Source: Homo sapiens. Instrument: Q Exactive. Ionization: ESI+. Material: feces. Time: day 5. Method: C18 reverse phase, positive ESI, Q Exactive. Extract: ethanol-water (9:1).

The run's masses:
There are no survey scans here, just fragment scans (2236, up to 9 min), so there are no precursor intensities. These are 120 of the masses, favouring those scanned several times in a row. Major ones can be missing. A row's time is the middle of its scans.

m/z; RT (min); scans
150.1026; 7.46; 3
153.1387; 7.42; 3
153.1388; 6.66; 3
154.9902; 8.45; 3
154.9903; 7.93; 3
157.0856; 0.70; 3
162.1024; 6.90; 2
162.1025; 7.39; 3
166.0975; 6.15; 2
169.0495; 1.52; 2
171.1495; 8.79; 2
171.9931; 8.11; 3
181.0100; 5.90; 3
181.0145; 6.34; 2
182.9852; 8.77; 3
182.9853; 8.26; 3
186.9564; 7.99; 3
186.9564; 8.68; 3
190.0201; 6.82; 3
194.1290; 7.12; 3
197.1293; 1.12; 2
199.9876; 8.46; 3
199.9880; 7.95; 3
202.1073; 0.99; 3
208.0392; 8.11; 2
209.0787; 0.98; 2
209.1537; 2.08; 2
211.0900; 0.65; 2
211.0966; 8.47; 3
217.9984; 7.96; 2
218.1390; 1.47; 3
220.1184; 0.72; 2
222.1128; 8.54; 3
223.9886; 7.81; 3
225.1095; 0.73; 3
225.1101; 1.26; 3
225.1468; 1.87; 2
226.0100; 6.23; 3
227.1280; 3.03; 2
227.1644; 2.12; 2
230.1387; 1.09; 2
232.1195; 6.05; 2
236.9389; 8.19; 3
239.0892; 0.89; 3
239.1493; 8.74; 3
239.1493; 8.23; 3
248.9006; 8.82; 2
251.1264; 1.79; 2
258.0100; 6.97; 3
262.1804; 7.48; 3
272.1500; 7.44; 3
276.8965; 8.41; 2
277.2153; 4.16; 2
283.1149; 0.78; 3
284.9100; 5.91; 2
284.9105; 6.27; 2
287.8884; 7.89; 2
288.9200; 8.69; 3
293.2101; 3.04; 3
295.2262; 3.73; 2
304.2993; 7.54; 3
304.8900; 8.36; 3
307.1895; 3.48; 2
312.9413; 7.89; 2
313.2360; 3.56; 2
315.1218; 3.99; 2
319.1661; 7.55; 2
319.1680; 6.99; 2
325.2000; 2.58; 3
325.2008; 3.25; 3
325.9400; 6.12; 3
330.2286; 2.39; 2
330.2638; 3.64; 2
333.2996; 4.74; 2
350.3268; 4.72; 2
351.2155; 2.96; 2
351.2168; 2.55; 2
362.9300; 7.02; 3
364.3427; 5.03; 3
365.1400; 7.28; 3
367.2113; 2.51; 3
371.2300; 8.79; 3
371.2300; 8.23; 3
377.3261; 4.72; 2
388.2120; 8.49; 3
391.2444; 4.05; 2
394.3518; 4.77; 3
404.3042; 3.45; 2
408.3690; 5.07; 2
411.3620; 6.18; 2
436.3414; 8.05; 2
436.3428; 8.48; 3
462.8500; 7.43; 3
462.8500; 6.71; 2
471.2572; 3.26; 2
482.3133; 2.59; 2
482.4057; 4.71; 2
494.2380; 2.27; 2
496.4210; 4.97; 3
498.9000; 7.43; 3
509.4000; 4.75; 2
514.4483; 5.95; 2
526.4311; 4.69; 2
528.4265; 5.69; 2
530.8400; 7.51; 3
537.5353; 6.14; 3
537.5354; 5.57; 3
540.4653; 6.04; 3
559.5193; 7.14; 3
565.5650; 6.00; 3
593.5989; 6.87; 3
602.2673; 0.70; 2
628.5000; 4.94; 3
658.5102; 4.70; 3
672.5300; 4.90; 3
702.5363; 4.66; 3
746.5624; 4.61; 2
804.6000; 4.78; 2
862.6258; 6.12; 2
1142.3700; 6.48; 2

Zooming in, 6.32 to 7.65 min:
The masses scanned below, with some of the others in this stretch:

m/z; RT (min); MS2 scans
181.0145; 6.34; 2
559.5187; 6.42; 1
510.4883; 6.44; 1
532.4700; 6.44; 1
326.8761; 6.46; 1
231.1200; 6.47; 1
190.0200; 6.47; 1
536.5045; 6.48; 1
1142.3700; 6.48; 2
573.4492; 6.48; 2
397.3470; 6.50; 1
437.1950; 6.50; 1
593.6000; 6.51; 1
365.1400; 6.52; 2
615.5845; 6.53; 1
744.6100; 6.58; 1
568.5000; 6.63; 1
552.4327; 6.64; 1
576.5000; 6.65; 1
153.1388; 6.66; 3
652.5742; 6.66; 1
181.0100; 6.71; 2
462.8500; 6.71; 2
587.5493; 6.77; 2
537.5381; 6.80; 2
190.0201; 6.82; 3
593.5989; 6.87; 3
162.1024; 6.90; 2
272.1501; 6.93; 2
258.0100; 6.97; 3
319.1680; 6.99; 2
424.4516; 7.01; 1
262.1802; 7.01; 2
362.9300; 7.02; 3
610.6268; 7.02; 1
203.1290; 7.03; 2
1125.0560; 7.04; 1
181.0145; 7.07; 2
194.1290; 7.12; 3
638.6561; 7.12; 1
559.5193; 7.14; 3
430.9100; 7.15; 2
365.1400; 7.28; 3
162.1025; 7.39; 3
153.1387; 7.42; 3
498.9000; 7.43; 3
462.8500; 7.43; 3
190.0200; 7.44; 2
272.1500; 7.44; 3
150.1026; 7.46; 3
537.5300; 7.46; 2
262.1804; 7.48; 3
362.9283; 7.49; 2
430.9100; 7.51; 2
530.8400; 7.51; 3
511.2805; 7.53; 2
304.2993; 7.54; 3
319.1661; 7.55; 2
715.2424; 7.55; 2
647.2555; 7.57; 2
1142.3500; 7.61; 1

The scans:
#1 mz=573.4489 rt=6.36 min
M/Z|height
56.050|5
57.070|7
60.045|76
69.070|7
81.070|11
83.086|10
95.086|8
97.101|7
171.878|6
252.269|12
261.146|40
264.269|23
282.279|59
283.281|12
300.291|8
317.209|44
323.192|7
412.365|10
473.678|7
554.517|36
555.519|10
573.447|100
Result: By mass alone: 97.101 C7H13+, 95.086 C7H11+, 83.086 C6H11+, 81.070 C6H9+, 69.070 C5H9+, 60.045 C2H6NO+, 57.070 C4H9+, 56.050 C3H6N+. No confident formula. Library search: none.

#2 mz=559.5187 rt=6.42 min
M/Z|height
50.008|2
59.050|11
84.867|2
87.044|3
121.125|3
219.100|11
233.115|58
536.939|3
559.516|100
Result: Ion formula probably C36H67N2O2+. This scan alone may not settle the call.

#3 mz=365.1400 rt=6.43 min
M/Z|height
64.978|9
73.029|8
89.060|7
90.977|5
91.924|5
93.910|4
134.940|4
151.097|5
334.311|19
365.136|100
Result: By mass alone: 89.060 C4H9O2+, 73.029 C3H5O2+. Possible markers: 89.060 (polyethylene glycol unit). No confident formula. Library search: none.

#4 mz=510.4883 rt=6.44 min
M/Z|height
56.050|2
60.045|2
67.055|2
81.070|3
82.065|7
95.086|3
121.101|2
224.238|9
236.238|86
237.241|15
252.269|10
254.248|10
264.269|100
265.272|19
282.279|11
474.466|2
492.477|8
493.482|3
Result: Fragments are those of a ceramide. Mass fits Cer 32:1;O2, C32H63NO3, as [M+H]+. Sum composition; the individual chains are not resolved.
Annotated peaks: m/z 82.065 C5H8N+ | m/z 224.238 C15H30N+ | m/z 236.238 C16H30N+ | m/z 252.269 C17H34N+ | m/z 254.248 C16H32NO+ | m/z 264.269 C18H34N+ | m/z 282.279 C18H36NO+ | m/z 492.477 C32H62NO2+

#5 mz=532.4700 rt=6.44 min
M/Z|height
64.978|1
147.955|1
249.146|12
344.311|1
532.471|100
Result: Appears at about the same time as scan 4, and together they fit one molecule, C32H63NO3, as [M+H]+ there and [M+Na]+ here. Tentatively the lipid Cer 32:1;O2 (C32H63NO3, [M+Na]+). This ion alone may not settle the call. Confidence 0.57.
Annotated peaks: m/z 249.146 C13H22NaO3+ | m/z 532.471 C32H63NNaO3+ precursor

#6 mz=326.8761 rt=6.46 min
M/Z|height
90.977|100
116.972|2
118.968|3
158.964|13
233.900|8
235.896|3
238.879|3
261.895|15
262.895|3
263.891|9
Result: Likely inorganic or metal-containing ion. Confidence 0.80.

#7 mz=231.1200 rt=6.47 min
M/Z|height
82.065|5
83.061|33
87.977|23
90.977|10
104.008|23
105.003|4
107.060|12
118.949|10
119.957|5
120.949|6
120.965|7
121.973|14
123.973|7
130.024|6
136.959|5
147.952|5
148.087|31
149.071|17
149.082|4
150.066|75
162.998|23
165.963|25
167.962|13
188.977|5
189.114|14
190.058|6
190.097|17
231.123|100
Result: By mass alone: 107.060 C6H7N2+, 83.061 C4H7N2+, 82.065 C5H8N+. No confident formula. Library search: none.

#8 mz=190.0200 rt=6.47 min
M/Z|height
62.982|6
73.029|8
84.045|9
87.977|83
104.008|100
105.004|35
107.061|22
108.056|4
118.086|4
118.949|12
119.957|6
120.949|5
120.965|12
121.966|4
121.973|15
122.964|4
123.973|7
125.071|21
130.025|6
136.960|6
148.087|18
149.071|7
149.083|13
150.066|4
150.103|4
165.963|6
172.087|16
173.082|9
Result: No confident formula. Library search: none.

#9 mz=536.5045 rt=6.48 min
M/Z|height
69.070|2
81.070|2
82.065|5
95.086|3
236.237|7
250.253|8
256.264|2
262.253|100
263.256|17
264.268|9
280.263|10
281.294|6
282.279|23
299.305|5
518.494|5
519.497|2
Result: Tentatively the lipid Cer 34:2;O2 (C34H65NO3, [M+H]+). Confidence 0.53.
Annotated peaks: m/z 82.065 C5H8N+ | m/z 236.237 C16H30N+ | m/z 250.253 C17H32N+ | m/z 262.253 C18H32N+ | m/z 264.268 C18H34N+ | m/z 280.263 C18H34NO+ | m/z 282.279 C18H36NO+ | m/z 518.494 C34H64NO2+

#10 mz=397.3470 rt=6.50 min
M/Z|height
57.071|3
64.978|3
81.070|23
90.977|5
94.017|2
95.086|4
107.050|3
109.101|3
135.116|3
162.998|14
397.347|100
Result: Ion formula probably C28H45O+. Confidence 0.68.
Annotated peaks: m/z 57.071 C4H9+ | m/z 81.070 C6H9+ | m/z 95.086 C7H11+ | m/z 107.050 C7H7O+ | m/z 109.101 C8H13+ | m/z 135.116 C10H15+ | m/z 397.347 C28H45O+ precursor
Structure candidates for C28H44O [M+H]+, most likely first: CC(C)C(C)C=CC(C)C1CCC2C3CC(=O)C45CC4CCC5(C)C3CCC12C: 0.27 | CC(C)C(C)C=CC(C)C1CCC2C3CC(=O)C4CC=CCC4(C)C3CCC12C: 0.08 | CC(C)CCCC(C)C1CCC2C3CC45C=CC(=O)C4CCC5(C)C3CCC12C: 0.05 | not listed: 0.60

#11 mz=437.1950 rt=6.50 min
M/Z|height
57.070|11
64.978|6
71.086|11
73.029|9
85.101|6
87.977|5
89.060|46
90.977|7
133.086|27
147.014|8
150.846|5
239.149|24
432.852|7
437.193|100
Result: By mass alone: 89.060 C4H9O2+, 85.101 C6H13+, 73.029 C3H5O2+, 71.086 C5H11+, 57.070 C4H9+. Possible markers: 89.060 (polyethylene glycol unit). No confident formula. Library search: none.

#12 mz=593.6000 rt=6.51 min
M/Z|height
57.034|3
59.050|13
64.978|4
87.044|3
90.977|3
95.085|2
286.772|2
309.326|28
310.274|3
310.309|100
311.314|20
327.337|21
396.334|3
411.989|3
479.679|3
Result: Likely CCCCCCCCCCCCCCCCCC(=O)NCCNC(=O)CCCCCCCCCCCCCCCCC or a close isomer (C38H76N2O2, [M+H]+). Confidence 0.74. Class: Fatty Acyls.
Annotated peaks: m/z 59.050 C3H7O+ | m/z 309.326 C20H41N2+ | m/z 310.309 C20H40NO+ | m/z 327.337 C20H43N2O+

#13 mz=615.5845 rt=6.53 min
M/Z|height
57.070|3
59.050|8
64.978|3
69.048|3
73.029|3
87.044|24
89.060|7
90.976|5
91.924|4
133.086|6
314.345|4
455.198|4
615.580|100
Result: Appears at about the same time as scan 12, and the two masses fit one molecule, C38H76N2O2, as [M+H]+ there and [M+Na]+ here. Going by this scan only: Likely inorganic or metal-containing ion. This scan alone may not settle the call. Confidence 0.75.

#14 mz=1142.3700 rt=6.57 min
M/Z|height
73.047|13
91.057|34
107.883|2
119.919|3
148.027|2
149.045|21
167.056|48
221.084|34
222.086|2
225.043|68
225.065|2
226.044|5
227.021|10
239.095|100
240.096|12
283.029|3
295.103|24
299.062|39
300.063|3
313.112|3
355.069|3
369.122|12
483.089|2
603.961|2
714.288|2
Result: Likely siloxane background ion. Confidence 0.95.

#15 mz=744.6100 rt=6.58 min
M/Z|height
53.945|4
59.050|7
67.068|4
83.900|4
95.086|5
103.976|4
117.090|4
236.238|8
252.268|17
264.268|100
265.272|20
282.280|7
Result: By mass alone: 59.050 C3H7O+. Formula candidates: C46H82NO6+ 0.18. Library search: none.

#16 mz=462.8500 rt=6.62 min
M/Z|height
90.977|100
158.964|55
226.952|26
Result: Reads as salt cluster ion (C4H8O10Cl2Na6K+). Confidence 0.87.

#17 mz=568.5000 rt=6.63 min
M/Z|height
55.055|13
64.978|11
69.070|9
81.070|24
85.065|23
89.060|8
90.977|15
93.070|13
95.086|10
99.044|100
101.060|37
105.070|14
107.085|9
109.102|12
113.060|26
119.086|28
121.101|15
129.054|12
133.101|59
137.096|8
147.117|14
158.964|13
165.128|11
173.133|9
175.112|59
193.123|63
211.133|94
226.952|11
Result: By mass alone: 173.133 C13H17+, 147.117 C11H15+, 133.101 C10H13+, 121.101 C9H13+, 119.086 C9H11+, 109.102 C8H13+, 107.085 C8H11+, 105.070 C8H9+, 95.086 C7H11+, 93.070 C7H9+, 89.060 C4H9O2+, 81.070 C6H9+, 69.070 C5H9+, 55.055 C4H7+. No confident formula. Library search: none.

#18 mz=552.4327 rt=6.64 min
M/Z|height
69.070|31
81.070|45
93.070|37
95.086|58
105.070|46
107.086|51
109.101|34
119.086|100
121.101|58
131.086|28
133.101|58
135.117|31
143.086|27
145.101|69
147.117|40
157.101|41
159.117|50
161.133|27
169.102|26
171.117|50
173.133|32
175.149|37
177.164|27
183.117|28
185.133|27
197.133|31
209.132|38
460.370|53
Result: By mass alone: 173.133 C13H17+, 171.117 C13H15+, 169.102 C13H13+, 161.133 C12H17+, 159.117 C12H15+, 157.101 C12H13+, 147.117 C11H15+, 145.101 C11H13+, 143.086 C11H11+, 135.117 C10H15+, 133.101 C10H13+, 131.086 C10H11+, 121.101 C9H13+, 119.086 C9H11+, 109.101 C8H13+, 107.086 C8H11+, 105.070 C8H9+, 95.086 C7H11+, 93.070 C7H9+, 81.070 C6H9+, 69.070 C5H9+. No confident formula. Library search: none.

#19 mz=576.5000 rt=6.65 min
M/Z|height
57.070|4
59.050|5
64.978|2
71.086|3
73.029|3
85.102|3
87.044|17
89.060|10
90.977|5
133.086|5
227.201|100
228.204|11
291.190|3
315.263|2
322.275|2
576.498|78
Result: Likely the lipid Cer 34:1;O3 (C34H67NO4, [M+Na]+). This ion alone may not settle the call. Confidence 0.89.
Annotated peaks: m/z 59.050 C3H7O+ | m/z 87.044 C4H7O2+ | m/z 227.201 C14H27O2+ | m/z 576.498 C34H67NNaO4+ precursor

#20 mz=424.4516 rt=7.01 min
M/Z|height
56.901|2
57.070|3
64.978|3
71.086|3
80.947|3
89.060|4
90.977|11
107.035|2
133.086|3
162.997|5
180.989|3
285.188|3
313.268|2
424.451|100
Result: By mass alone: 133.086 C6H13O3+, 89.060 C4H9O2+, 71.086 C5H11+, 57.070 C4H9+. Possible markers: 133.086 (polyethylene glycol unit), 89.060 (polyethylene glycol unit). No confident formula. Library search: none.

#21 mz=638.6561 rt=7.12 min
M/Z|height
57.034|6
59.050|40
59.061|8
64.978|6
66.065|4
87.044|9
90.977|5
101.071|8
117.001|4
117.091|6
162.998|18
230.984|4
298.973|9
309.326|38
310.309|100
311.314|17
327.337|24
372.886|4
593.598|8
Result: By mass alone: 101.071 C4H9N2O+, 87.044 C4H7O2+, 59.061 C2H7N2+, 59.050 C3H7O+, 57.034 C3H5O+. Formula candidates: C40H84N3O2+ 0.11. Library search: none.

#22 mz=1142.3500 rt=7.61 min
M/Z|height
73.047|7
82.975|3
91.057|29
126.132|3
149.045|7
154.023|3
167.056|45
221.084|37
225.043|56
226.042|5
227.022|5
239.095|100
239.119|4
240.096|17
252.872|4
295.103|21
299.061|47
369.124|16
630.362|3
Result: Likely siloxane background ion. Confidence 0.95.

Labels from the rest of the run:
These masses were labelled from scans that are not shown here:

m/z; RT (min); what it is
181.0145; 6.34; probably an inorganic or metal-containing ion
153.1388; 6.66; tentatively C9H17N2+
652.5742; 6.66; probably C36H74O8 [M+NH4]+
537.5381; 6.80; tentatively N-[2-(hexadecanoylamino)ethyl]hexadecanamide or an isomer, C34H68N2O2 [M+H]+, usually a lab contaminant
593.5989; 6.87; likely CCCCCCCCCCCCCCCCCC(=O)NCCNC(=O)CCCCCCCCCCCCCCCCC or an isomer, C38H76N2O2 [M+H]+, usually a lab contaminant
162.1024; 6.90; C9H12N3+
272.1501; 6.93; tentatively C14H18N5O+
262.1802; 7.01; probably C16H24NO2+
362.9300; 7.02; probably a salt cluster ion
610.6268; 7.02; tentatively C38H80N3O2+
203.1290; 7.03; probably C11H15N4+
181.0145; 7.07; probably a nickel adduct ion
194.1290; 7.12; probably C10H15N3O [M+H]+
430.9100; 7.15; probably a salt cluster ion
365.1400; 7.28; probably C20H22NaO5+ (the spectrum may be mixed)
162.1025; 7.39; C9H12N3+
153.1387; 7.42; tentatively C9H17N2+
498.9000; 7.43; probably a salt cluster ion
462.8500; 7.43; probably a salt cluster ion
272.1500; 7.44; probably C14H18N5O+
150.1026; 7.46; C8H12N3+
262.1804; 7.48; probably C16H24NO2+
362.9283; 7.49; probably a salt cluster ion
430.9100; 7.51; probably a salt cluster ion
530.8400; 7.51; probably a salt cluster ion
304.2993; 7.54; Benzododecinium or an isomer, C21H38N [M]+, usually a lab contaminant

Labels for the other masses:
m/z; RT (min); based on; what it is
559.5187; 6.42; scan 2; tentatively C36H67N2O2+
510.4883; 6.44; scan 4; Cer 32:1;O2, C32H63NO3 [M+H]+
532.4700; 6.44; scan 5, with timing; probably [M+Na]+ of the molecule that gives 510.4883 (Cer 32:1;O2)
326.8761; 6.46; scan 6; probably an inorganic or metal-containing ion
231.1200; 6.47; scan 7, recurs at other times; unknown (perhaps background, or a peak's tail)
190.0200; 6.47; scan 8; unknown
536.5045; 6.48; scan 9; tentatively Cer 34:2;O2, C34H65NO3 [M+H]+
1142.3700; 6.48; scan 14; probably a siloxane background ion
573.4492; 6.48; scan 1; unknown
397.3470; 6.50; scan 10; tentatively C28H45O+
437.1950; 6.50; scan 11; unknown
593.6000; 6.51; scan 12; likely CCCCCCCCCCCCCCCCCC(=O)NCCNC(=O)CCCCCCCCCCCCCCCCC or an isomer, C38H76N2O2 [M+H]+, usually a lab contaminant
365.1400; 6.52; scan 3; unknown
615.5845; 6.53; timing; probably [M+Na]+ of the molecule that gives 593.6000 (C38H76N2O2), usually a lab contaminant
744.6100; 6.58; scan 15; unknown
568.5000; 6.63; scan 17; unknown
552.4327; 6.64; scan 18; unknown
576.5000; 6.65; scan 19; likely Cer 34:1;O3, C34H67NO4 [M+Na]+
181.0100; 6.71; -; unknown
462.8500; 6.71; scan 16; probably a salt cluster ion
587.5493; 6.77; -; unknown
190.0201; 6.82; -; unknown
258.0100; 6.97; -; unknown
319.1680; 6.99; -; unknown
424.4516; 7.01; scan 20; unknown
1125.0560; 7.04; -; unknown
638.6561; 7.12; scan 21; unknown
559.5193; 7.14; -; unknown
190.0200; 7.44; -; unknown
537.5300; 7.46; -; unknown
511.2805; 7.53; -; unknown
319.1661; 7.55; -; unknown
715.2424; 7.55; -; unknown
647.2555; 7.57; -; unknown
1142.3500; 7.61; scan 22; probably a siloxane background ion

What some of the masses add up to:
- At 6.44 min, 2 masses probably come from one molecule, Cer 32:1;O2 (C32H63NO3): 510.4883 [M+H]+ and 532.4700 [M+Na]+.
- At 6.51 min, 2 masses probably come from one molecule, likely CCCCCCCCCCCCCCCCCC(=O)NCCNC(=O)CCCCCCCCCCCCCCCCC or an isomer (C38H76N2O2), usually a lab contaminant: 593.6000 [M+H]+ and 615.5845 [M+Na]+.